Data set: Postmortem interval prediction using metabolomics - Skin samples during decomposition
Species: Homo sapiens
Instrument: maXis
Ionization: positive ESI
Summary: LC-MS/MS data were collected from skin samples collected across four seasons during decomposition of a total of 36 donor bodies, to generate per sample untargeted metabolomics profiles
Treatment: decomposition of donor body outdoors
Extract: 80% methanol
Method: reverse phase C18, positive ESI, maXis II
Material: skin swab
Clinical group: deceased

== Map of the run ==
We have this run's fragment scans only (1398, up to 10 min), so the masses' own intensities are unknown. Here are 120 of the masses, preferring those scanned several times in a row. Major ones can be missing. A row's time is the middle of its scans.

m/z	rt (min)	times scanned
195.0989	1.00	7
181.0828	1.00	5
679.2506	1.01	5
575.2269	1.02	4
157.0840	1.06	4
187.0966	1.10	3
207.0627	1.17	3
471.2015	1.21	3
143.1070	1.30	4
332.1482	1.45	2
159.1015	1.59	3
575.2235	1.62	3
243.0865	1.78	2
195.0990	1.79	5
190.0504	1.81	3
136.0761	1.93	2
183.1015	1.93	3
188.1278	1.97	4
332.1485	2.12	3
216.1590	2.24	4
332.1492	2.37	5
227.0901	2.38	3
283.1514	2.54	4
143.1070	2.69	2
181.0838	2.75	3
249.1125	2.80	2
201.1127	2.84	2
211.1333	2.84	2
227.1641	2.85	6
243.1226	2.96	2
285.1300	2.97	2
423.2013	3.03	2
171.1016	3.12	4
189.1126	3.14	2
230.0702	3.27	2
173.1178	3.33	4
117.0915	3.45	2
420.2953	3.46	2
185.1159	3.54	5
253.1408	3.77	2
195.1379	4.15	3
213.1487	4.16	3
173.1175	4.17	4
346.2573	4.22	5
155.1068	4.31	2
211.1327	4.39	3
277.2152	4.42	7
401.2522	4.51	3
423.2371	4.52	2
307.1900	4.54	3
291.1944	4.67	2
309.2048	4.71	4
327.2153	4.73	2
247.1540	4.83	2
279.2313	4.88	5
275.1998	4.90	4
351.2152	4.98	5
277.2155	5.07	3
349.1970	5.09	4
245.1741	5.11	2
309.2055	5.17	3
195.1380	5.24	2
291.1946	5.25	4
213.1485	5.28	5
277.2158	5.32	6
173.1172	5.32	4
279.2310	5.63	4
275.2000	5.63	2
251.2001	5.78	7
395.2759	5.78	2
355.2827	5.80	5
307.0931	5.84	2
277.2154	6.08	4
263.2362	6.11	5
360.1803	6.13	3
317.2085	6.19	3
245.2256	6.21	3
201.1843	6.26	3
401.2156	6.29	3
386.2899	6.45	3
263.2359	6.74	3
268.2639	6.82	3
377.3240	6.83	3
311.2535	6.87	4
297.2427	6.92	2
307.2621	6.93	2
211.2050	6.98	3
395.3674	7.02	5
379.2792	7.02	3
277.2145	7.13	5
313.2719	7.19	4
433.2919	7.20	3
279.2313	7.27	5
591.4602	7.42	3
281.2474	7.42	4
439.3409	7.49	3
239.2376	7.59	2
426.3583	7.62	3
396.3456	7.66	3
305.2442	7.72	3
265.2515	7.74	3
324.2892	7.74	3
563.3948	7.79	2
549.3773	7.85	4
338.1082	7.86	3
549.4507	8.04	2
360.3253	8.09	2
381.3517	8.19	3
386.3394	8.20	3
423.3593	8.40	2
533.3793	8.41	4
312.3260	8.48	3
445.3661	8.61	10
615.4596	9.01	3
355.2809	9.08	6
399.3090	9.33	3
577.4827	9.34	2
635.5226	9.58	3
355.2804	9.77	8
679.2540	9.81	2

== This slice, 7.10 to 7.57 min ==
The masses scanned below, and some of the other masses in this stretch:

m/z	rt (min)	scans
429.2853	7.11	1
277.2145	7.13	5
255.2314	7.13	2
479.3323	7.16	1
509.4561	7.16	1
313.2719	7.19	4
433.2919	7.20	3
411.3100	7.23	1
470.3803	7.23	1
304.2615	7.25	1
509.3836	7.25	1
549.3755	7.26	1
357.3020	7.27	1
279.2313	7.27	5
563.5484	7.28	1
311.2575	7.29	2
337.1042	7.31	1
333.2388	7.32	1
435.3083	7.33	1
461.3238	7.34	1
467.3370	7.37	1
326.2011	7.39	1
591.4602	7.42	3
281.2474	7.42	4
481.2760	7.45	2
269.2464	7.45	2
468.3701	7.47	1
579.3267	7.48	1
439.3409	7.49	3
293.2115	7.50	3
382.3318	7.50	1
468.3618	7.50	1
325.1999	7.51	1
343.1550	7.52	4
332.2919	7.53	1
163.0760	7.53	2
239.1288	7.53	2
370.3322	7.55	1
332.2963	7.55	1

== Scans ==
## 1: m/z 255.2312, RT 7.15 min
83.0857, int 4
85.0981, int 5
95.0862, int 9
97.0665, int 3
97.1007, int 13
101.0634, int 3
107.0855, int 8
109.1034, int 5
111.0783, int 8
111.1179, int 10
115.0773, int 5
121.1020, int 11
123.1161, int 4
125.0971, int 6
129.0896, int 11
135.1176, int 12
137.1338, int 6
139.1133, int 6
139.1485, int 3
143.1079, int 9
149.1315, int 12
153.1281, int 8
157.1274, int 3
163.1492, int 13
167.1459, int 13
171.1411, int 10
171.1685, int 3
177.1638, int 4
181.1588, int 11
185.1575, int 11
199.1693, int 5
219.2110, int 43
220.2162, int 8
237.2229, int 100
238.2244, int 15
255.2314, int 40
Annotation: Ion formula C16H31O2+; adduct and structure open.
Annotated peaks: 83.0857 C6H11+; 95.0862 C7H11+; 97.1007 C7H13+; 107.0855 C8H11+; 111.1179 C8H15+; 121.1020 C9H13+; 123.1161 C9H15+; 125.0971 C8H13O+; 129.0896 C7H13O2+; 135.1176 C10H15+; 137.1338 C10H17+; 139.1133 C9H15O+; 143.1079 C8H15O2+; 153.1281 C10H17O+; 177.1638 C13H21+; 181.1588 C12H21O+; 199.1693 C12H23O2+; 219.2110 C16H27+; 237.2229 C16H29O+; 255.2314 precursor

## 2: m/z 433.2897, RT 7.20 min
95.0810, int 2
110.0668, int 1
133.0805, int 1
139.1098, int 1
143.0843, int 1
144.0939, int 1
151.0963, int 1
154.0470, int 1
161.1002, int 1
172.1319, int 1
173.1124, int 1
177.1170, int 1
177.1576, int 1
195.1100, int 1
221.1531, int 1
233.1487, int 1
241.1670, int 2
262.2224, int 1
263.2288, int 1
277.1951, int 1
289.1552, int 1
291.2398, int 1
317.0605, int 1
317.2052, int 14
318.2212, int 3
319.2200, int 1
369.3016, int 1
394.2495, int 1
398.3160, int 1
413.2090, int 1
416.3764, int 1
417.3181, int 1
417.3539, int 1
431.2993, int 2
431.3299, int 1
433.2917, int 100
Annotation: Ion formula probably C24H42NaO5+. Another ion of the same compound would help confirm this.

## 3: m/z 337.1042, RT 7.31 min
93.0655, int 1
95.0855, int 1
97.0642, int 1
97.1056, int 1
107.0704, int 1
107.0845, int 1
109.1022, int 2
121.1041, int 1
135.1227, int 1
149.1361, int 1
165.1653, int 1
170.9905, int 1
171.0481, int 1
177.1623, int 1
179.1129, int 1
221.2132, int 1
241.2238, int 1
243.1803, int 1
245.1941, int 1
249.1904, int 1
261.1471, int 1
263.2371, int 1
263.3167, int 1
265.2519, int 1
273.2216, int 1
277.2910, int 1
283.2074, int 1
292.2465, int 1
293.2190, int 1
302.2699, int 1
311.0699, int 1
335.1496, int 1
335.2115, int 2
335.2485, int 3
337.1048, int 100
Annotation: Ion formula probably C18H18NaO5+. Another ion of the same compound would help confirm this.

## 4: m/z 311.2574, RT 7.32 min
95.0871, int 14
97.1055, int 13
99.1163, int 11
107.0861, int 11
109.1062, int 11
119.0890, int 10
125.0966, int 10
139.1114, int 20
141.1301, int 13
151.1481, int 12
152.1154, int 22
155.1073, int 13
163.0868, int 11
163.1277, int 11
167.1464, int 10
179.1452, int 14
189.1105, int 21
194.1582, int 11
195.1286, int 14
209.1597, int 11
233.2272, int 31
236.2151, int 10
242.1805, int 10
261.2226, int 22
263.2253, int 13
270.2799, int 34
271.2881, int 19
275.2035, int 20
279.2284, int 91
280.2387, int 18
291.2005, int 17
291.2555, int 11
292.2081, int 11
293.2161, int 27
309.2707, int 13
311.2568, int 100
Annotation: Ion formula probably C19H35O3+. Much of the strong signal is not assigned to this ion.

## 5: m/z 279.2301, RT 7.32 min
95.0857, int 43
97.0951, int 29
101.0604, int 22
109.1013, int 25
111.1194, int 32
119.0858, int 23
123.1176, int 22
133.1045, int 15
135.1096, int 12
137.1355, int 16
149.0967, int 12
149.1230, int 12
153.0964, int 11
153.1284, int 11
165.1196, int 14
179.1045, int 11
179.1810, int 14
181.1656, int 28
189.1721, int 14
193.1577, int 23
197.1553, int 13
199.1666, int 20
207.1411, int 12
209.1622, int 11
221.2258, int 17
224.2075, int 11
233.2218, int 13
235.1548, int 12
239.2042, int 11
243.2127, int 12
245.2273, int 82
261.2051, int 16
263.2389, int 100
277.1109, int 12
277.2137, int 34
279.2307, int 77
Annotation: Ion formula probably C18H31O2+.

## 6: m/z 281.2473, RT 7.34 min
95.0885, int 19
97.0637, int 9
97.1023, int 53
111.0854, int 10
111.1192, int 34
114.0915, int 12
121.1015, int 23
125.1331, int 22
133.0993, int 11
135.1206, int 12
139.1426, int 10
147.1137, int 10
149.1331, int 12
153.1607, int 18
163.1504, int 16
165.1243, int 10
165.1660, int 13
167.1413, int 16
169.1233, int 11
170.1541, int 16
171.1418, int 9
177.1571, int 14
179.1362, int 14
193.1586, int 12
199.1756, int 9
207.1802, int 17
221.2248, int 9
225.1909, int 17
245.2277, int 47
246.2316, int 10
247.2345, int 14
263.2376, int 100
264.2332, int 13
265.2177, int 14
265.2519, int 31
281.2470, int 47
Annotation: Ion formula C18H33O2+; adduct and structure open.
Annotated peaks: 97.0637 C6H9O+; 97.1023 C7H13+; 121.1015 C9H13+; 125.1331 C9H17+; 149.1331 C11H17+; 167.1413 C11H19O+; 169.1233 C10H17O2+; 193.1586 C13H21O+; 221.2248 C16H29+; 245.2277 C18H29+; 263.2376 C18H31O+; 265.2177 C17H29O2+; 281.2470 precursor

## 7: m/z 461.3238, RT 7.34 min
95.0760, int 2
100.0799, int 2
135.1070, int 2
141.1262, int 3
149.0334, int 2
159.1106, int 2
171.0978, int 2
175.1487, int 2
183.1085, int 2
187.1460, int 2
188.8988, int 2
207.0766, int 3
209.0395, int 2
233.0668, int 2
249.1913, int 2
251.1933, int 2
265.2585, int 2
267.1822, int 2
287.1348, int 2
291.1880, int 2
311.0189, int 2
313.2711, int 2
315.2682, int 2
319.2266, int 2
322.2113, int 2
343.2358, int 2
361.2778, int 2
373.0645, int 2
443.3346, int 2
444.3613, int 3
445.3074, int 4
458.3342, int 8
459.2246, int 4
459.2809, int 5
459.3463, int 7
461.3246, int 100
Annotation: Ion formula probably C28H45O5+. A better scan would help confirm this.

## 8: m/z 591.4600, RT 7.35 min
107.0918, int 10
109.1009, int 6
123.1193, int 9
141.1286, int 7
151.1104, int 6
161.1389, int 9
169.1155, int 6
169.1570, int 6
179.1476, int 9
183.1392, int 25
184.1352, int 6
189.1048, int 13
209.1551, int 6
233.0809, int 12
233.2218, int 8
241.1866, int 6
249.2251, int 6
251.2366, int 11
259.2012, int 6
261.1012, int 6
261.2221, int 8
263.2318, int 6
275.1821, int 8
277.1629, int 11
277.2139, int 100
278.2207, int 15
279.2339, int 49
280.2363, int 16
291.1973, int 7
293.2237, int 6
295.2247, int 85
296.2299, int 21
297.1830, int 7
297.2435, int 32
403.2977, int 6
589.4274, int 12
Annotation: Ion formula probably C36H63O6+.
Annotated peaks: 109.1009 C8H13+; 141.1286 C9H17O+; 151.1104 C10H15O+; 169.1570 C11H21O+; 183.1392 C11H19O2+; 209.1551 C13H21O2+; 233.0809 C13H13O4+; 251.2366 C17H31O+; 261.2221 C18H29O+; 275.1821 C21H23+; 277.1629 C13H25O6+; 277.2139 C18H29O2+; 279.2339 C18H31O2+; 291.1973 C18H27O3+; 293.2237 C22H29+; 295.2247 C18H31O3+; 297.1830 C20H25O2+; 297.2435 C18H33O3+

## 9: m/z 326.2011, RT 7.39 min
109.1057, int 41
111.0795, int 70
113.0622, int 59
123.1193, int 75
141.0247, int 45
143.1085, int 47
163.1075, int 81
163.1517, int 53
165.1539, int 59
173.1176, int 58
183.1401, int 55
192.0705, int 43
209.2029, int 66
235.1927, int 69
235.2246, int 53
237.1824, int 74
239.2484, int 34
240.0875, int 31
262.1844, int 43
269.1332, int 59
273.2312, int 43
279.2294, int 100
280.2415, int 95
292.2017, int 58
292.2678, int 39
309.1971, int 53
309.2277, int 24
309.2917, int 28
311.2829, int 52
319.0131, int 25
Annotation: Neutral losses: CH2O2 + H2O to 262.1844. By mass alone: 143.1085 C8H15O2+.

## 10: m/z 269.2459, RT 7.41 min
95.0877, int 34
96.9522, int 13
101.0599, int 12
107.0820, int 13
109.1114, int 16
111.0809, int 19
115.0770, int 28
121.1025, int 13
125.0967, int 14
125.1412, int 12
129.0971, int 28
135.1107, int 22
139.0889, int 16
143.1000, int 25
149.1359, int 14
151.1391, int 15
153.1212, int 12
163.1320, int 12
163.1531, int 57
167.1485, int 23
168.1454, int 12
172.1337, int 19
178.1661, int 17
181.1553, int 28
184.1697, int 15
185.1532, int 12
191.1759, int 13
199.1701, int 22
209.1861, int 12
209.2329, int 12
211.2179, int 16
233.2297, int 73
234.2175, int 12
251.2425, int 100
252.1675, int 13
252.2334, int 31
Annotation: Unassigned.

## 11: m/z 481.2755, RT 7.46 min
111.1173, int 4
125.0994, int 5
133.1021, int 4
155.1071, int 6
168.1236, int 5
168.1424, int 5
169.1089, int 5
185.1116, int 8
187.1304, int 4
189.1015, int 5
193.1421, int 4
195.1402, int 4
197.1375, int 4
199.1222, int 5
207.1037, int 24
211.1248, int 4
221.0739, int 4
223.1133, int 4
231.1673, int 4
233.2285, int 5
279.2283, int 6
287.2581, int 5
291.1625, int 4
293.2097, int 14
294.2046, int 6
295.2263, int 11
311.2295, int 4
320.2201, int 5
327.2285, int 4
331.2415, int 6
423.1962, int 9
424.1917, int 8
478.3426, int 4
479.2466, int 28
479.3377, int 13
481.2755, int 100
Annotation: C24H42NaO8+; most likely C24H42O8 as [M+Na]+. No structure assigned. Class: Carboxylic acids and derivatives. Another ion of the same compound would help confirm this.
Annotated peaks: 111.1173 C8H15+; 133.1021 C10H13+; 155.1071 C9H15O2+; 193.1421 C9H21O4+; 195.1402 C12H19O2+; 207.1037 C12H15O3+; 223.1133 C16H15O+; 233.2285 C17H29+; 279.2283 C16H32NaO2+; 287.2581 C17H35O3+; 423.1962 C20H32NaO8+; 481.2755 precursor

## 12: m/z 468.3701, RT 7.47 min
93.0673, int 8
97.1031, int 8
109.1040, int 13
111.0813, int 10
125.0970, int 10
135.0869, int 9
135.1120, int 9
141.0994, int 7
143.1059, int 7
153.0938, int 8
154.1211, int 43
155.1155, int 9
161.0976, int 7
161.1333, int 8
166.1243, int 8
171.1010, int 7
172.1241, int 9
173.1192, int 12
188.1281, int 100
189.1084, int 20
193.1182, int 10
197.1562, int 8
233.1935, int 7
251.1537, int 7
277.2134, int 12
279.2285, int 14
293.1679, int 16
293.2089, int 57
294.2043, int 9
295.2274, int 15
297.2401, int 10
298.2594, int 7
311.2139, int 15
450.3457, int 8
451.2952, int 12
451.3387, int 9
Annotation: By mass alone: 166.1243 C10H16NO+.

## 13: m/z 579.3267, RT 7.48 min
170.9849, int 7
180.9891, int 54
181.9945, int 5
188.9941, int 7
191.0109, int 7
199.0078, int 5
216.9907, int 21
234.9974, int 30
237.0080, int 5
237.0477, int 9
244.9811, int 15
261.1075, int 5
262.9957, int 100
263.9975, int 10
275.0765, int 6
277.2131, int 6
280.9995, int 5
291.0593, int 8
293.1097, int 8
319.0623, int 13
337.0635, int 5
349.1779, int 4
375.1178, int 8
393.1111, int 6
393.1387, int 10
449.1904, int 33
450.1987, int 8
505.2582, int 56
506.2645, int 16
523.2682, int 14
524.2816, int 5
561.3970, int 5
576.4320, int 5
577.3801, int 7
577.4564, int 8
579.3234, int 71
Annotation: Ion formula probably C28H52O10P+.
Annotated peaks: 170.9849 C6H4O4P+; 180.9891 C4H6O6P+; 188.9941 C6H6O5P+; 216.9907 C7H6O6P+; 261.1075 C8H22O7P+; 349.1779 C16H30O6P+; 449.1904 C20H34O9P+; 505.2582 C24H42O9P+; 523.2682 C24H44O10P+; 579.3234 precursor

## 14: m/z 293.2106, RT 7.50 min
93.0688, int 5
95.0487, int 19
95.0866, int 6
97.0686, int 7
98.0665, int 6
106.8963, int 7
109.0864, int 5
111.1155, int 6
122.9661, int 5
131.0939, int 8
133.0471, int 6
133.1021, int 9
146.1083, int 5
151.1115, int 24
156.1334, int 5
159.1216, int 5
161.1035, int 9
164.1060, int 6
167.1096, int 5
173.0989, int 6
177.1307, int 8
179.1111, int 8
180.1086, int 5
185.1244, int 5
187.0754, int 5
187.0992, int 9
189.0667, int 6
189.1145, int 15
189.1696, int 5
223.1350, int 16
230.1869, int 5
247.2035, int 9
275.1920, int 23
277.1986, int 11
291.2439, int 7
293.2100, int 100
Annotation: Ion formula probably C18H29O3+.

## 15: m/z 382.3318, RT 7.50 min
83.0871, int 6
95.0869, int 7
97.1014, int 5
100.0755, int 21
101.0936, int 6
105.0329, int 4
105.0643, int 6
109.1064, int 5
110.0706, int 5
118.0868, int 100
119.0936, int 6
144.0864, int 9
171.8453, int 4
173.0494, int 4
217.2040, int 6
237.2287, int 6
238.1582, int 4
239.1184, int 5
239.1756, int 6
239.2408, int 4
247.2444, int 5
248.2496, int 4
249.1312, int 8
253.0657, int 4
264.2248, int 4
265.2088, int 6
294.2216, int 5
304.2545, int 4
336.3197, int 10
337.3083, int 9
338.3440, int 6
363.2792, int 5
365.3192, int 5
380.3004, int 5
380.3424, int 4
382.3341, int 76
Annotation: A weak lead: FA 18:1 amide of valine, C23H43NO3, [M+H]+.
Annotated peaks: 83.0871 C6H11+; 95.0869 C7H11+; 97.1014 C7H13+; 100.0755 C5H10NO+; 118.0868 C5H12NO2+; 247.2444 C18H31+; 337.3083 C22H41O2+; 338.3440 C22H44NO+; 382.3341 precursor

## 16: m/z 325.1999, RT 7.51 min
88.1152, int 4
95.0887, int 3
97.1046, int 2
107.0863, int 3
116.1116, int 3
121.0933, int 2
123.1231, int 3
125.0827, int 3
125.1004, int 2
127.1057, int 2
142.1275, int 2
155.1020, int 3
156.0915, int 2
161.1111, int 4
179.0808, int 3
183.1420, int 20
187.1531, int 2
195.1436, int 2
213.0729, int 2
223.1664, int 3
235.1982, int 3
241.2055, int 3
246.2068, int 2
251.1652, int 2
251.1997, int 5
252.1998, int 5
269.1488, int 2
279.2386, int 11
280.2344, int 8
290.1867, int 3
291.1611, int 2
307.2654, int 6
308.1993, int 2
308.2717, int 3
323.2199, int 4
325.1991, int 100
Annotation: Neutral losses: C2H2O3 to 251.1997. By mass alone: 107.0863 C8H11+.

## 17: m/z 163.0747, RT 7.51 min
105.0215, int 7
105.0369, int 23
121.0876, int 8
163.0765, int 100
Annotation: Ion formula C10H11O2+; adduct and structure open. A better scan would help confirm this.

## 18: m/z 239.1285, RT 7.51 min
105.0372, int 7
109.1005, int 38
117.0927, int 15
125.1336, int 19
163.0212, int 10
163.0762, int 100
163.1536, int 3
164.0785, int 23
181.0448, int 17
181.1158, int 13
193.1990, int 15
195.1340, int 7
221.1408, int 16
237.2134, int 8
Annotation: C13H19O4+; most likely C13H18O4 as [M+H]+. No structure assigned. A better scan would help confirm this.
Annotated peaks: 109.1005 C8H13+; 117.0927 C6H13O2+; 125.1336 C9H17+; 163.0762 C10H11O2+

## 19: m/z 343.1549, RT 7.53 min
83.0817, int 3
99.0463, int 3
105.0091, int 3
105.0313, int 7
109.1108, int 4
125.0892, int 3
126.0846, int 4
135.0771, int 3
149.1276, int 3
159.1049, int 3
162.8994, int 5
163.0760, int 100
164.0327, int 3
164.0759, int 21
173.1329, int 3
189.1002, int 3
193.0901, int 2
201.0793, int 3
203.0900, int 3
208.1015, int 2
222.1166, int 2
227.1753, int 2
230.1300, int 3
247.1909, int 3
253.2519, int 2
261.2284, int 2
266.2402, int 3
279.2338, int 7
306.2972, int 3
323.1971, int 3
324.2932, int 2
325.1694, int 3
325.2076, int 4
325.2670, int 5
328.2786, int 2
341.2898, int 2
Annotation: [M+H]+ of C20H22O5, probably Di(propylene glycol) dibenzoate, CC(COCC(C)OC(=O)c1ccccc1)OC(=O)c1ccccc1.
Ranked candidates for C20H22O5 [M+H]+: Di(propylene glycol) dibenzoate, CC(COCC(C)OC(=O)c1ccccc1)OC(=O)c1ccccc1, p=0.83; none of these, p=0.17
Annotated peaks: 163.0760 C10H11O2+ (piece *CC(C)OC(=O)c1ccccc1)

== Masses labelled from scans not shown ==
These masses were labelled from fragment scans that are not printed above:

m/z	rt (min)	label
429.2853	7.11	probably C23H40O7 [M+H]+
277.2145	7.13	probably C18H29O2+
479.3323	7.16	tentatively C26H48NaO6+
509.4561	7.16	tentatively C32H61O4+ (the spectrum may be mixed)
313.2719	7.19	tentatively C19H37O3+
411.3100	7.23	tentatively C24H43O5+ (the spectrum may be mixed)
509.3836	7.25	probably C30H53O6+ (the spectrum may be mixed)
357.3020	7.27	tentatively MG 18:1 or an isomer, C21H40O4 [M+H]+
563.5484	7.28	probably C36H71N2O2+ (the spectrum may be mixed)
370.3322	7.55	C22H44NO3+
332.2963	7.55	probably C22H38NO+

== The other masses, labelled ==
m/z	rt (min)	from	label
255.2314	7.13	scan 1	C16H31O2+
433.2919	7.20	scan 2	tentatively C24H42NaO5+
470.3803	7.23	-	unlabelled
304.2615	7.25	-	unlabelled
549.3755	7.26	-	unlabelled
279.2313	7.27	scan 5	tentatively C18H31O2+
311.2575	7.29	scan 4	tentatively C19H35O3+ (the spectrum may be mixed)
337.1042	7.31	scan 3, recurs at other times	tentatively C18H18NaO5+ (perhaps background, or a peak's tail)
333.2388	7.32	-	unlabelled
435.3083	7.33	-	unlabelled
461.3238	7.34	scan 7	tentatively C28H45O5+
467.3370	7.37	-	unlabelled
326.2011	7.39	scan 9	unlabelled
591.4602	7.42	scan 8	tentatively C36H63O6+
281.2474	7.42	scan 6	C18H33O2+
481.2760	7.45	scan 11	probably C24H42O8 [M+Na]+
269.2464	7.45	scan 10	unlabelled
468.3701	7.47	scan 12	unlabelled
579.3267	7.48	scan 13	tentatively C28H52O10P+
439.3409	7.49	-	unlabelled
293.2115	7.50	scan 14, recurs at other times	tentatively C18H29O3+ (perhaps background, or a peak's tail)
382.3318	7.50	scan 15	tentatively FA 18:1 amide of valine, C23H43NO3 [M+H]+
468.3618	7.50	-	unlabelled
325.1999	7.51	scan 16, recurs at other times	unlabelled (perhaps background, or a peak's tail)
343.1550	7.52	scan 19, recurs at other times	likely Di(propylene glycol) dibenzoate, C20H22O5 [M+H]+, usually a lab contaminant (perhaps background, or a peak's tail)
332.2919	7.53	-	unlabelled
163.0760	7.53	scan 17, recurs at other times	probably C10H11O2+ (perhaps background, or a peak's tail)
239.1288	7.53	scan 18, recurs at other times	probably C13H18O4 [M+H]+ (perhaps background, or a peak's tail)